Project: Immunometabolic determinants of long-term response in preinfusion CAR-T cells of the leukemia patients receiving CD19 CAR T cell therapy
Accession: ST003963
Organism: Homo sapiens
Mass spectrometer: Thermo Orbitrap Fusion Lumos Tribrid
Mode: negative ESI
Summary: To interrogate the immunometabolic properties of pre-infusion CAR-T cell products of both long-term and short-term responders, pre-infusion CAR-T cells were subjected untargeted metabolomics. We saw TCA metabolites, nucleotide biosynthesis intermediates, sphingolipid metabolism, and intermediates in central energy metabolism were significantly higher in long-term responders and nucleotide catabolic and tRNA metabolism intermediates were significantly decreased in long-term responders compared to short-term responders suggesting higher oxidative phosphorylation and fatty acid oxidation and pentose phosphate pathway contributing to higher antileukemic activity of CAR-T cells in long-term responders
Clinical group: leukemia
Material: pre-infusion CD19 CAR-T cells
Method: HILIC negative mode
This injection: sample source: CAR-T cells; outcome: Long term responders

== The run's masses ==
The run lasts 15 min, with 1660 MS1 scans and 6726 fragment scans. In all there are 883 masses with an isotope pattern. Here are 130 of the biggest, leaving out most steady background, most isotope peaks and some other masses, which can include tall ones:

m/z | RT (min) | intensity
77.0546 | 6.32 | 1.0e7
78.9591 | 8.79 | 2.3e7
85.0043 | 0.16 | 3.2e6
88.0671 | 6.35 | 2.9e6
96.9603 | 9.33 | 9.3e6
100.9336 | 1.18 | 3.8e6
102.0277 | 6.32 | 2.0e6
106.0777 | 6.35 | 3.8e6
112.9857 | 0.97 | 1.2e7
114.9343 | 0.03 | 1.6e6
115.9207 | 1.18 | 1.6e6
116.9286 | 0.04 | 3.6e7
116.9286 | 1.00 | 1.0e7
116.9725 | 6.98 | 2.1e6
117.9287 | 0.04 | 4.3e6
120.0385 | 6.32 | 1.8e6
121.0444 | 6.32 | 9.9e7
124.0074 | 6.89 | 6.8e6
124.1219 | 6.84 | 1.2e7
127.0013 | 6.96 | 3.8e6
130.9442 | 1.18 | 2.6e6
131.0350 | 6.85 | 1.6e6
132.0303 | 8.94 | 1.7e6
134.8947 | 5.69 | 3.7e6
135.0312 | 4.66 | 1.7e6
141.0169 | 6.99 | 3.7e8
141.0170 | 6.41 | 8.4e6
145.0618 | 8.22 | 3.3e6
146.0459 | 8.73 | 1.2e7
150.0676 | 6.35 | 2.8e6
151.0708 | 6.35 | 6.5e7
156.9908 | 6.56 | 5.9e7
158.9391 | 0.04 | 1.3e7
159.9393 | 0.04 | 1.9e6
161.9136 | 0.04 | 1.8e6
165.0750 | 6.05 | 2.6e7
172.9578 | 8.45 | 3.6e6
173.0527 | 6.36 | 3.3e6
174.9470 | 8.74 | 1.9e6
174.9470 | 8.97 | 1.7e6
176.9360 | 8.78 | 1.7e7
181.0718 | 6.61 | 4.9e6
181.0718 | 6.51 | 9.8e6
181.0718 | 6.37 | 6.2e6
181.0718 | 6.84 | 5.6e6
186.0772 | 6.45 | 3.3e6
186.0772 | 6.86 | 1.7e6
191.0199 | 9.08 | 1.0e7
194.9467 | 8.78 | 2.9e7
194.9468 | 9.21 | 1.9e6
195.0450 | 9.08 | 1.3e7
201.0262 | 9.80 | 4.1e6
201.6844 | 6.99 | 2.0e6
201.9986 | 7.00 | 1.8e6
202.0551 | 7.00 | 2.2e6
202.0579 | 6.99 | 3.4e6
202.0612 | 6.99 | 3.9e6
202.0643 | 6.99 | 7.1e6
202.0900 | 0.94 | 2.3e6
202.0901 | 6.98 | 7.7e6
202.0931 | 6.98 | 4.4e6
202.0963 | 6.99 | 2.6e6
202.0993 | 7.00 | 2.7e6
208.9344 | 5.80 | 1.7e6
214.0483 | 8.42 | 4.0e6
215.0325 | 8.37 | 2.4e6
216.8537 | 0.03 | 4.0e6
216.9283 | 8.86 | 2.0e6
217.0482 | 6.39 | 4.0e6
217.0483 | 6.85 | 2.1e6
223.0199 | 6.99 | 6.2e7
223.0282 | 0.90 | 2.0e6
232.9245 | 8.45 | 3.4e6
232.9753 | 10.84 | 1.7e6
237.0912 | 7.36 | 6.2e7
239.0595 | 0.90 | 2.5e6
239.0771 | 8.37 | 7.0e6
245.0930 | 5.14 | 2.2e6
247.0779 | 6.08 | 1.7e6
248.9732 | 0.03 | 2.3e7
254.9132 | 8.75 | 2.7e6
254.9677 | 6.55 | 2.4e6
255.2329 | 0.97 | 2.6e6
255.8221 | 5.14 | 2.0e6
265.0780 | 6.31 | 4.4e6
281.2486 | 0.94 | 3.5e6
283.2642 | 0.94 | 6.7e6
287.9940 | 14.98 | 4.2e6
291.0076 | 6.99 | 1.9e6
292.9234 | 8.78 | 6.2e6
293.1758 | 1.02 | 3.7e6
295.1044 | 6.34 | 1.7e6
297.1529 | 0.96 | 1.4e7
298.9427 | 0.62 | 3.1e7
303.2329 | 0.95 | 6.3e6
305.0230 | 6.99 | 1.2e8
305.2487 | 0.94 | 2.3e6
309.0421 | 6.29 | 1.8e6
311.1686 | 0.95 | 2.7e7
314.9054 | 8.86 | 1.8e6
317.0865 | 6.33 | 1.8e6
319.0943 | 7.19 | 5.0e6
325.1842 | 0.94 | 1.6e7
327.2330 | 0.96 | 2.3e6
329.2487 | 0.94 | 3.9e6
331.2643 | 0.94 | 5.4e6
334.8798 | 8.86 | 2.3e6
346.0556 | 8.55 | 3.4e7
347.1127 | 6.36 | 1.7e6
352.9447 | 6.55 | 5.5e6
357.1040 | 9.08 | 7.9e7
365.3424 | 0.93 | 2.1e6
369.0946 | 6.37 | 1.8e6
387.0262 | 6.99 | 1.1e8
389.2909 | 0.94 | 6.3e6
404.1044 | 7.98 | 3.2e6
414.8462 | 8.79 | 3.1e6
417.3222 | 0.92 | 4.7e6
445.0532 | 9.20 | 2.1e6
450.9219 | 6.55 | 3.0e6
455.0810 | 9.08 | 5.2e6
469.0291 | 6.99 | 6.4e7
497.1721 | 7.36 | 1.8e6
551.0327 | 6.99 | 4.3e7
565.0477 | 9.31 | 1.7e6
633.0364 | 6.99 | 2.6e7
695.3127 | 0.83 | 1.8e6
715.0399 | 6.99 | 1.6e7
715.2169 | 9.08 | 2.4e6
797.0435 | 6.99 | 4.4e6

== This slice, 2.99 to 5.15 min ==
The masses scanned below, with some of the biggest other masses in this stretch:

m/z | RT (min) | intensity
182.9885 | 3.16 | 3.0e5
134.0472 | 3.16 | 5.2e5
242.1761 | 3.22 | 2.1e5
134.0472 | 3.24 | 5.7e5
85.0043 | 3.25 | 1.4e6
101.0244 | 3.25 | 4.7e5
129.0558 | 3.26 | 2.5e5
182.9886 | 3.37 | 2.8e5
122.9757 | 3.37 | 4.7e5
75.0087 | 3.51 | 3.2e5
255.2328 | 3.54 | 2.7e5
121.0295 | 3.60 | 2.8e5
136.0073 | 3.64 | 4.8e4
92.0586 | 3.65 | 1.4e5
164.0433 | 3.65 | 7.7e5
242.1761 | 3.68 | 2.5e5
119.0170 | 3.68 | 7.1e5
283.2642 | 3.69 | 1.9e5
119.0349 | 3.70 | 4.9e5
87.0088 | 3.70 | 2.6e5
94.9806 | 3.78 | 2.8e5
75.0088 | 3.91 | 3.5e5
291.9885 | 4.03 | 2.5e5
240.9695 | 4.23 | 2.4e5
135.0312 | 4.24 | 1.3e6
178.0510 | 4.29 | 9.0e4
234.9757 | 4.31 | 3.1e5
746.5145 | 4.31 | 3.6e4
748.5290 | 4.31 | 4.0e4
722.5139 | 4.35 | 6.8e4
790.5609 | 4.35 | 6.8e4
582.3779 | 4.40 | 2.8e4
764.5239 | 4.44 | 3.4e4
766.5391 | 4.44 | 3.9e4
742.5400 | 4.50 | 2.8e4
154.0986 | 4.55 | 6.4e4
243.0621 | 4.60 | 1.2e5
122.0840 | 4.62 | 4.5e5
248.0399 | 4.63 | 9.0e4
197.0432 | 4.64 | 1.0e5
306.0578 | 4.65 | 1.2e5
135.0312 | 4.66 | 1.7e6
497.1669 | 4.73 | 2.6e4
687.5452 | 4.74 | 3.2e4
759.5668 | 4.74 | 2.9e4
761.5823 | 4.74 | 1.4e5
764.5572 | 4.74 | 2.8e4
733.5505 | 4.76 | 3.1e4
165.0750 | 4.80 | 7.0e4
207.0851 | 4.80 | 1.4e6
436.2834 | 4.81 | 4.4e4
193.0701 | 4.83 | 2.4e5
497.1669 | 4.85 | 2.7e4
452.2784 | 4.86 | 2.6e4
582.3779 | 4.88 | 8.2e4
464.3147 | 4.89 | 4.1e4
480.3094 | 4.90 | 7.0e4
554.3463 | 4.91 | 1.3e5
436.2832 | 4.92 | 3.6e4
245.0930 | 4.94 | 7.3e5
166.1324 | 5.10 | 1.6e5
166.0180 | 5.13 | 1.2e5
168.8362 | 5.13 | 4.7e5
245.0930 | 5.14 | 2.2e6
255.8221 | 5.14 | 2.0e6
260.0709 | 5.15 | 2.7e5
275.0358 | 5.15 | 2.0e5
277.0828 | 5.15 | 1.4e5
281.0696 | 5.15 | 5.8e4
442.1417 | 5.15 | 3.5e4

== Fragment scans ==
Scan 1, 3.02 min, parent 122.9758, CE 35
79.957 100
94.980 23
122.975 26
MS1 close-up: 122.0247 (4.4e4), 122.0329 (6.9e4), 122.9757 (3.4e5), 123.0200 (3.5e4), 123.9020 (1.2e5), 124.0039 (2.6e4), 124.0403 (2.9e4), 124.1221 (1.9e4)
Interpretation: The ion is C2H3O4S-. (p = 1.00) Likely class: Organic sulfonic acids and derivatives.

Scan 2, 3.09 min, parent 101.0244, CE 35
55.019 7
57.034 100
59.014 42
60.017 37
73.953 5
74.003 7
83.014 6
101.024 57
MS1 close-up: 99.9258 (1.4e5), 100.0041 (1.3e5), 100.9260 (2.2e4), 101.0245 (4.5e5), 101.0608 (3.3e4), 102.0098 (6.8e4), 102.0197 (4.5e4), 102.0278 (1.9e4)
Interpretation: The ion is C4H5O3-. (p = 1.00)

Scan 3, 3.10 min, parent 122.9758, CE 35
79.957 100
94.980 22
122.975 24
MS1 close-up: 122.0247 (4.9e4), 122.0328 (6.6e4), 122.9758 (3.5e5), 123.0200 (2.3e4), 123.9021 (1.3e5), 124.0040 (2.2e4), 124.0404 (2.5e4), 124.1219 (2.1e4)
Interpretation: The ion is C2H3O4S-. (p = 1.00)

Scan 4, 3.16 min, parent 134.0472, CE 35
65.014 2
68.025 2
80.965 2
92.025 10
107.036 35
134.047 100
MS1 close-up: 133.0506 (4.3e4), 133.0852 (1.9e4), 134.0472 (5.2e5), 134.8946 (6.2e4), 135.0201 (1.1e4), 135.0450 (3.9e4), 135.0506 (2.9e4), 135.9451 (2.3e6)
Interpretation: Best structure, with high confidence: Adenine, Nc1nc[nH]c2ncnc1-2 (C5H5N5, [M-H]-). (p = 0.95).
Ranked candidates for C5H5N5 [M-H]-:
- Adenine, Nc1nc[nH]c2ncnc1-2: 95%
- something else: 5%

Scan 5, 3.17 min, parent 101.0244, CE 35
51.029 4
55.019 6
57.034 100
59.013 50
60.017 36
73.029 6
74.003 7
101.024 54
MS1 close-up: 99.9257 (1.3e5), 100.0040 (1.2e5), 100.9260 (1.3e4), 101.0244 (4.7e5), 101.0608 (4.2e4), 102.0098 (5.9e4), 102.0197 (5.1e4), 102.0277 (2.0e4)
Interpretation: The ion is C4H5O3-. (p = 1.00)

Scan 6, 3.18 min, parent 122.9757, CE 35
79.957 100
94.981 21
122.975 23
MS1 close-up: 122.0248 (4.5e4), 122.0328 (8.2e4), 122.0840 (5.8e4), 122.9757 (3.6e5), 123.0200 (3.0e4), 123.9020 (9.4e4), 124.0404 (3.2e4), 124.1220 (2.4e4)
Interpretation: The ion is C2H3O4S-. (p = 1.00)

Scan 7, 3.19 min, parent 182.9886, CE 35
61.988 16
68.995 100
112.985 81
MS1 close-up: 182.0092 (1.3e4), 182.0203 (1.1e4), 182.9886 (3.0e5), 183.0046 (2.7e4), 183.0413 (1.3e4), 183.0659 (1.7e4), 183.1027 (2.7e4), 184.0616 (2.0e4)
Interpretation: The ion is C3HF6O2-. (p = 0.99)

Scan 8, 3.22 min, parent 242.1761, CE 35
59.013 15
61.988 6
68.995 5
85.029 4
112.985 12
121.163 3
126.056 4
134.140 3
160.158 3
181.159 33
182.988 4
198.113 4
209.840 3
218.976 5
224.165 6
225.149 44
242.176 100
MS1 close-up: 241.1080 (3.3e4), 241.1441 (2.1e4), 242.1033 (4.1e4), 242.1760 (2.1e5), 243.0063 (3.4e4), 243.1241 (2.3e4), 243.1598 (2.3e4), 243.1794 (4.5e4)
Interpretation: The ion is C13H24NO3-. (p = 0.97)

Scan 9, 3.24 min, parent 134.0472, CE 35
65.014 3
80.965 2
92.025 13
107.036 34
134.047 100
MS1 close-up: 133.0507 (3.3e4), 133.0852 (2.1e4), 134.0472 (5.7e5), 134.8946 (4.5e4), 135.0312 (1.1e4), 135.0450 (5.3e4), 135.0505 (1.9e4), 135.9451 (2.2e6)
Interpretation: Best structure, with high confidence: Adenine, Nc1nc[nH]c2ncnc1-2 (C5H5N5, [M-H]-). (p = 0.95).
Ranked candidates for C5H5N5 [M-H]-:
- Adenine, Nc1nc[nH]c2ncnc1-2: 95%
- something else: 5%

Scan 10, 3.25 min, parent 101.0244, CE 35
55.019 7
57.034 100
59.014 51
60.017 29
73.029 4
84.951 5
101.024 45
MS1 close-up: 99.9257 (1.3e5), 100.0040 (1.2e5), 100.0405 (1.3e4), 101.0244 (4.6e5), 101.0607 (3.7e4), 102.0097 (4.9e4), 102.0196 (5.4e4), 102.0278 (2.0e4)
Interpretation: The ion is C4H5O3-. (p = 1.00)

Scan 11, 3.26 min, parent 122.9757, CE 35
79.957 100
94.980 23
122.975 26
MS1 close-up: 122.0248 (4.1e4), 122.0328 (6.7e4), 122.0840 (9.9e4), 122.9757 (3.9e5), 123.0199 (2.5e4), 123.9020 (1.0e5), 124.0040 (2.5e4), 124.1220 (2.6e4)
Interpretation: The ion is C2H3O4S-. (p = 1.00)

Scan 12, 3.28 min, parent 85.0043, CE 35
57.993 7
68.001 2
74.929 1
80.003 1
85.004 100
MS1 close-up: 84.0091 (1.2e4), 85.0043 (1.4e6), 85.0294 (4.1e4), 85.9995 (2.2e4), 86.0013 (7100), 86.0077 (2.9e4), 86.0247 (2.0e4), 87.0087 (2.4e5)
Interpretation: Likely formula C2H2N2O2 ([M-H]-, ion C2HN2O2-). (p = 0.94)

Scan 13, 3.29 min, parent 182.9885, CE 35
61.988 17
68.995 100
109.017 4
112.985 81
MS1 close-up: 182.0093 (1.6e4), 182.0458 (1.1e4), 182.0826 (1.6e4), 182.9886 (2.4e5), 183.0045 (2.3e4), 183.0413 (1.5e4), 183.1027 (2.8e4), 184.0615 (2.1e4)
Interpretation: The ion is C3HF6O2-. (p = 0.99)

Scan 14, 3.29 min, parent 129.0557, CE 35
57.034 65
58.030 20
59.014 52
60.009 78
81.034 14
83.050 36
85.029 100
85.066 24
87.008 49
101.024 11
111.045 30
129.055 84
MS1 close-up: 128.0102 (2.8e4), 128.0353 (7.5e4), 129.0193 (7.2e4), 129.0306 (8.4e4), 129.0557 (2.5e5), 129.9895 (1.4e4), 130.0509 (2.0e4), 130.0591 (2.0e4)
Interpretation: The ion is C6H9O3-. (p = 1.00)

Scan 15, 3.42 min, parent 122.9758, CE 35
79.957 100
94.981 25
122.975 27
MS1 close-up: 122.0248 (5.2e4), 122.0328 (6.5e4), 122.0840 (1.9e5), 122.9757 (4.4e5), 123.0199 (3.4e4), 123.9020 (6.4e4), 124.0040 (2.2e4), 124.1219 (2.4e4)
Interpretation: Likely formula C2H4O4S ([M-H]-, ion C2H3O4S-). (p = 1.00). Likely class: Organic sulfonic acids and derivatives.
Ranked candidates for C2H4O4S [M-H]-:
- Sulfoacetaldehyde, O=CCS(=O)(=O)O: 48%
- oxirane-2-sulfonic acid, O=S(=O)(O)C1CO1: 4%
- something else: 48%

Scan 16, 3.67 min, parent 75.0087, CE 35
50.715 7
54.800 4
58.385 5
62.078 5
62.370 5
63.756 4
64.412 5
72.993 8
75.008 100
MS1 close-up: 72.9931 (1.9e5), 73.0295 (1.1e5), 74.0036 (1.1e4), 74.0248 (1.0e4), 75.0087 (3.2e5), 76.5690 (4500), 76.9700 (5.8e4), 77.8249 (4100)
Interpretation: Tentative composition C2H3O3-.

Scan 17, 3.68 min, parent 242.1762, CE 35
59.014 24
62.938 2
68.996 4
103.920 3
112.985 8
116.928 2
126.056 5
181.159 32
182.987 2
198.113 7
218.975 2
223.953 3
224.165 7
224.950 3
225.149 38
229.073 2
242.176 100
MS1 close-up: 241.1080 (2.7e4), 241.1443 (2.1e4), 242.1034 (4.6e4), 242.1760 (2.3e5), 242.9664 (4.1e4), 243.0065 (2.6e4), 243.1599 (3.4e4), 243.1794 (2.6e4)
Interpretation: Likely formula C13H25NO3 ([M-H]-, ion C13H24NO3-). (p = 0.74).
Ranked candidates for C13H25NO3 [M-H]-:
- 13-amino-13-oxotridecanoic acid, NC(=O)CCCCCCCCCCCC(=O)O (in silico): 7%
- 2-amino-4-oxotridecanoic acid, CCCCCCCCCC(=O)CC(N)C(=O)O: 4%
- something else: 89%

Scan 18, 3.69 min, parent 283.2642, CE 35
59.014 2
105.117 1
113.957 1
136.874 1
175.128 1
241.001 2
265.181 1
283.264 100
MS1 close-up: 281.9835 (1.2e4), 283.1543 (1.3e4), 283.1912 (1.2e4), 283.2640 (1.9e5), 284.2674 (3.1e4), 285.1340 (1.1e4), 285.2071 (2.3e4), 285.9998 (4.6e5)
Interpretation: Likely formula C18H36O2 ([M-H]-, ion C18H35O2-).

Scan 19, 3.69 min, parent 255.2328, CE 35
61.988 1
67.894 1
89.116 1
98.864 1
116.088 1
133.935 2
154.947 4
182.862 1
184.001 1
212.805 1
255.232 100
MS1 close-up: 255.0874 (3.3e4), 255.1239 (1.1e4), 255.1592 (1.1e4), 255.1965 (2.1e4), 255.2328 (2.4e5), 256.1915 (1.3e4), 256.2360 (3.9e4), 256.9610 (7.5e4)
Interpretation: Tentative composition C16H31O2-.

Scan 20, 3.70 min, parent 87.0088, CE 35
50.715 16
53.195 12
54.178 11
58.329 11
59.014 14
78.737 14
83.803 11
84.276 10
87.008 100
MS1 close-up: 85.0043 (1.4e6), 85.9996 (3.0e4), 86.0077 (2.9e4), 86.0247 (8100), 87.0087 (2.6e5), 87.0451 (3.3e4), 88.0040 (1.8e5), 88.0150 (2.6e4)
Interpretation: The ion is C3H3O3-. This scan alone may not settle the call.

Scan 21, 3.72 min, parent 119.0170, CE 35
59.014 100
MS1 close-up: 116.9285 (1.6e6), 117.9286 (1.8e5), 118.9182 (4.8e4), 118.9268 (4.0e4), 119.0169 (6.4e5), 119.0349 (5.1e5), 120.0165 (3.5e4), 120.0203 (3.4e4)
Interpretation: Likely formula C4H8O2S ([M-H]-, ion C4H7O2S-). (p = 0.89) The spectrum may be mixed.
Ranked candidates for C4H8O2S [M-H]-:
- 3-(Methylthio)propionic acid, CSCCC(=O)O: 21%
- 2-sulfanylethyl acetate, CC(=O)OCCS: 3%
- something else: 76%

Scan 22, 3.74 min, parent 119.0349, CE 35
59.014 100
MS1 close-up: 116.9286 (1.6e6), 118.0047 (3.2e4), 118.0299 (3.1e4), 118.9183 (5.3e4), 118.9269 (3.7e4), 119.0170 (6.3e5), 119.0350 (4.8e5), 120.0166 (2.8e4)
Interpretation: The ion is C4H7O4-. This scan alone may not settle the call. (p = 0.98) The spectrum may be mixed.

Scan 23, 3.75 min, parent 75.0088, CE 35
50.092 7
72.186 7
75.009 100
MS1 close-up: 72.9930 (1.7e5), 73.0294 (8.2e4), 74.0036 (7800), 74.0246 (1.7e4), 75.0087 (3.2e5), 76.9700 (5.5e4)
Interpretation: The ion is C2H3O3-. This scan alone may not settle the call.

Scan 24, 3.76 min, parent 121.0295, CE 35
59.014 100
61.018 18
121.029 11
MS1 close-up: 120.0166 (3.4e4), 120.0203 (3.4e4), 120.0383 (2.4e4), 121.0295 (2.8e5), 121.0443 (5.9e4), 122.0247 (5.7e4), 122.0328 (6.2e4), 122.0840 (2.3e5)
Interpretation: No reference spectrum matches. Formula: undetermined.

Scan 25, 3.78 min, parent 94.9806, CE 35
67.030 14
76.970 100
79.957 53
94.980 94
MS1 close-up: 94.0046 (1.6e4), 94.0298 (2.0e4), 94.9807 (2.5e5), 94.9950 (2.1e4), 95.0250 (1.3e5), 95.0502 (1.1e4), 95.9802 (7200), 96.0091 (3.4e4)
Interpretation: The ion is CH3O3S-. Possibly formed in the source. (p = 0.94)

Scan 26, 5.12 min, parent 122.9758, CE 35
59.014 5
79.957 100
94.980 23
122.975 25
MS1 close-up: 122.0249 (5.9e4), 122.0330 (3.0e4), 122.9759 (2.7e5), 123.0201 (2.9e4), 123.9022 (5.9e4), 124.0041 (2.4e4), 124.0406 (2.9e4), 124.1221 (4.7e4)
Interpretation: The ion is C2H3O4S-. (p = 1.00) Likely class: Organic sulfonic acids and derivatives.

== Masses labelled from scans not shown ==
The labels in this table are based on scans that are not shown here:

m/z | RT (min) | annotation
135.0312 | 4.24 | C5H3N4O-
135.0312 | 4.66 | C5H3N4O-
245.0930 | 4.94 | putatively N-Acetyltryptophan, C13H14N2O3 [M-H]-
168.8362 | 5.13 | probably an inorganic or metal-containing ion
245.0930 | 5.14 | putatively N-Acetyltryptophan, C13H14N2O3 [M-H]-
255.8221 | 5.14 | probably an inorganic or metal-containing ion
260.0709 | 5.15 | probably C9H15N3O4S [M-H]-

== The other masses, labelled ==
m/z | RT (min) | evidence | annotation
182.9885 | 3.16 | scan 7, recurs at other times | C3HF6O2- (perhaps background, or a peak's tail)
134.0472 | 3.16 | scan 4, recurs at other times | Adenine, C5H5N5 [M-H]- (perhaps background, or a peak's tail)
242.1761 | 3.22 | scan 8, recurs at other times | C13H24NO3- (perhaps background, or a peak's tail)
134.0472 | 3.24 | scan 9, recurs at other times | Adenine, C5H5N5 [M-H]- (perhaps background, or a peak's tail)
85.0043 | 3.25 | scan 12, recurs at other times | probably C2H2N2O2 [M-H]- (perhaps background, or a peak's tail)
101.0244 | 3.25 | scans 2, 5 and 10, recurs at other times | C4H5O3- (perhaps background, or a peak's tail)
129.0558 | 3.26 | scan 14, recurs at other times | C6H9O3- (perhaps background, or a peak's tail)
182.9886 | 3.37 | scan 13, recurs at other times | C3HF6O2- (perhaps background, or a peak's tail)
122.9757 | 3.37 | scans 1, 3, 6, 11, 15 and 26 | probably C2H4O4S [M-H]-
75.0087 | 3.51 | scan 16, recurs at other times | tentatively C2H3O3- (perhaps background, or a peak's tail)
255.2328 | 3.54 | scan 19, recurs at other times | tentatively C16H31O2- (perhaps background, or a peak's tail)
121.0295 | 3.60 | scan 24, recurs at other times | unknown (perhaps background, or a peak's tail)
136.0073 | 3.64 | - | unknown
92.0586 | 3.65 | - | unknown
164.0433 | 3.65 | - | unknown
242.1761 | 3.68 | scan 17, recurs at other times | probably C13H25NO3 [M-H]- (perhaps background, or a peak's tail)
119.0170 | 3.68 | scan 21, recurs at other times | probably C4H8O2S [M-H]- (the spectrum may be mixed) (perhaps background, or a peak's tail)
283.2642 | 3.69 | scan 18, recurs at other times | probably C18H36O2 [M-H]- (perhaps background, or a peak's tail)
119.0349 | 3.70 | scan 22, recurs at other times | probably C4H7O4- (the spectrum may be mixed) (perhaps background, or a peak's tail)
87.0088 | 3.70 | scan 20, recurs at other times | probably C3H3O3- (perhaps background, or a peak's tail)
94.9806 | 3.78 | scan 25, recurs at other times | probably CH3O3S- (perhaps background, or a peak's tail)
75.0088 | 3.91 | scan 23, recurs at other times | probably C2H3O3- (perhaps background, or a peak's tail)
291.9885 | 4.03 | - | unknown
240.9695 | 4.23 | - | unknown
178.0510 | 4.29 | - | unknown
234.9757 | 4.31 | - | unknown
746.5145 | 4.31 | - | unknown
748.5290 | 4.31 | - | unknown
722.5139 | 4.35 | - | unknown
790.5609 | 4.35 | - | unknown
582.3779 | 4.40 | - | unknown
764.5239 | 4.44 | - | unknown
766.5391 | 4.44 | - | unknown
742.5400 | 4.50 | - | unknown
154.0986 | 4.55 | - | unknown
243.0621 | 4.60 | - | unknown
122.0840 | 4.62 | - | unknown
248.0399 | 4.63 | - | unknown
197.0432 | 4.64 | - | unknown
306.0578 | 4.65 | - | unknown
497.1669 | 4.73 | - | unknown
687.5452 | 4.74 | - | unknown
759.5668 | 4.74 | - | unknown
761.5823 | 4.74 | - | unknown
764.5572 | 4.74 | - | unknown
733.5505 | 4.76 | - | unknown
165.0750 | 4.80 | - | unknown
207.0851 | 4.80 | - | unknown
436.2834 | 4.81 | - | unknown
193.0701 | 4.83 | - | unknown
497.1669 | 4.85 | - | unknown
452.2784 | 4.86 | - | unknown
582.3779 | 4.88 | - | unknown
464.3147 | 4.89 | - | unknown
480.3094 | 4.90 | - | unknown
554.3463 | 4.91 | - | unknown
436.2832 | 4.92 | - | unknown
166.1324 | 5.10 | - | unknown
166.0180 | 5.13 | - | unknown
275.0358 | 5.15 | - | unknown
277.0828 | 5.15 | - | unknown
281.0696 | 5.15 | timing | probably [M+Cl]- of the molecule that gives 245.0930 (putatively N-Acetyltryptophan)
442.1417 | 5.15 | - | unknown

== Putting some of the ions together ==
- At 5.14 min, 2 masses probably come from one molecule, putatively N-Acetyltryptophan (C13H14N2O3): 245.0930 [M-H]- and 281.0696 [M+Cl]-.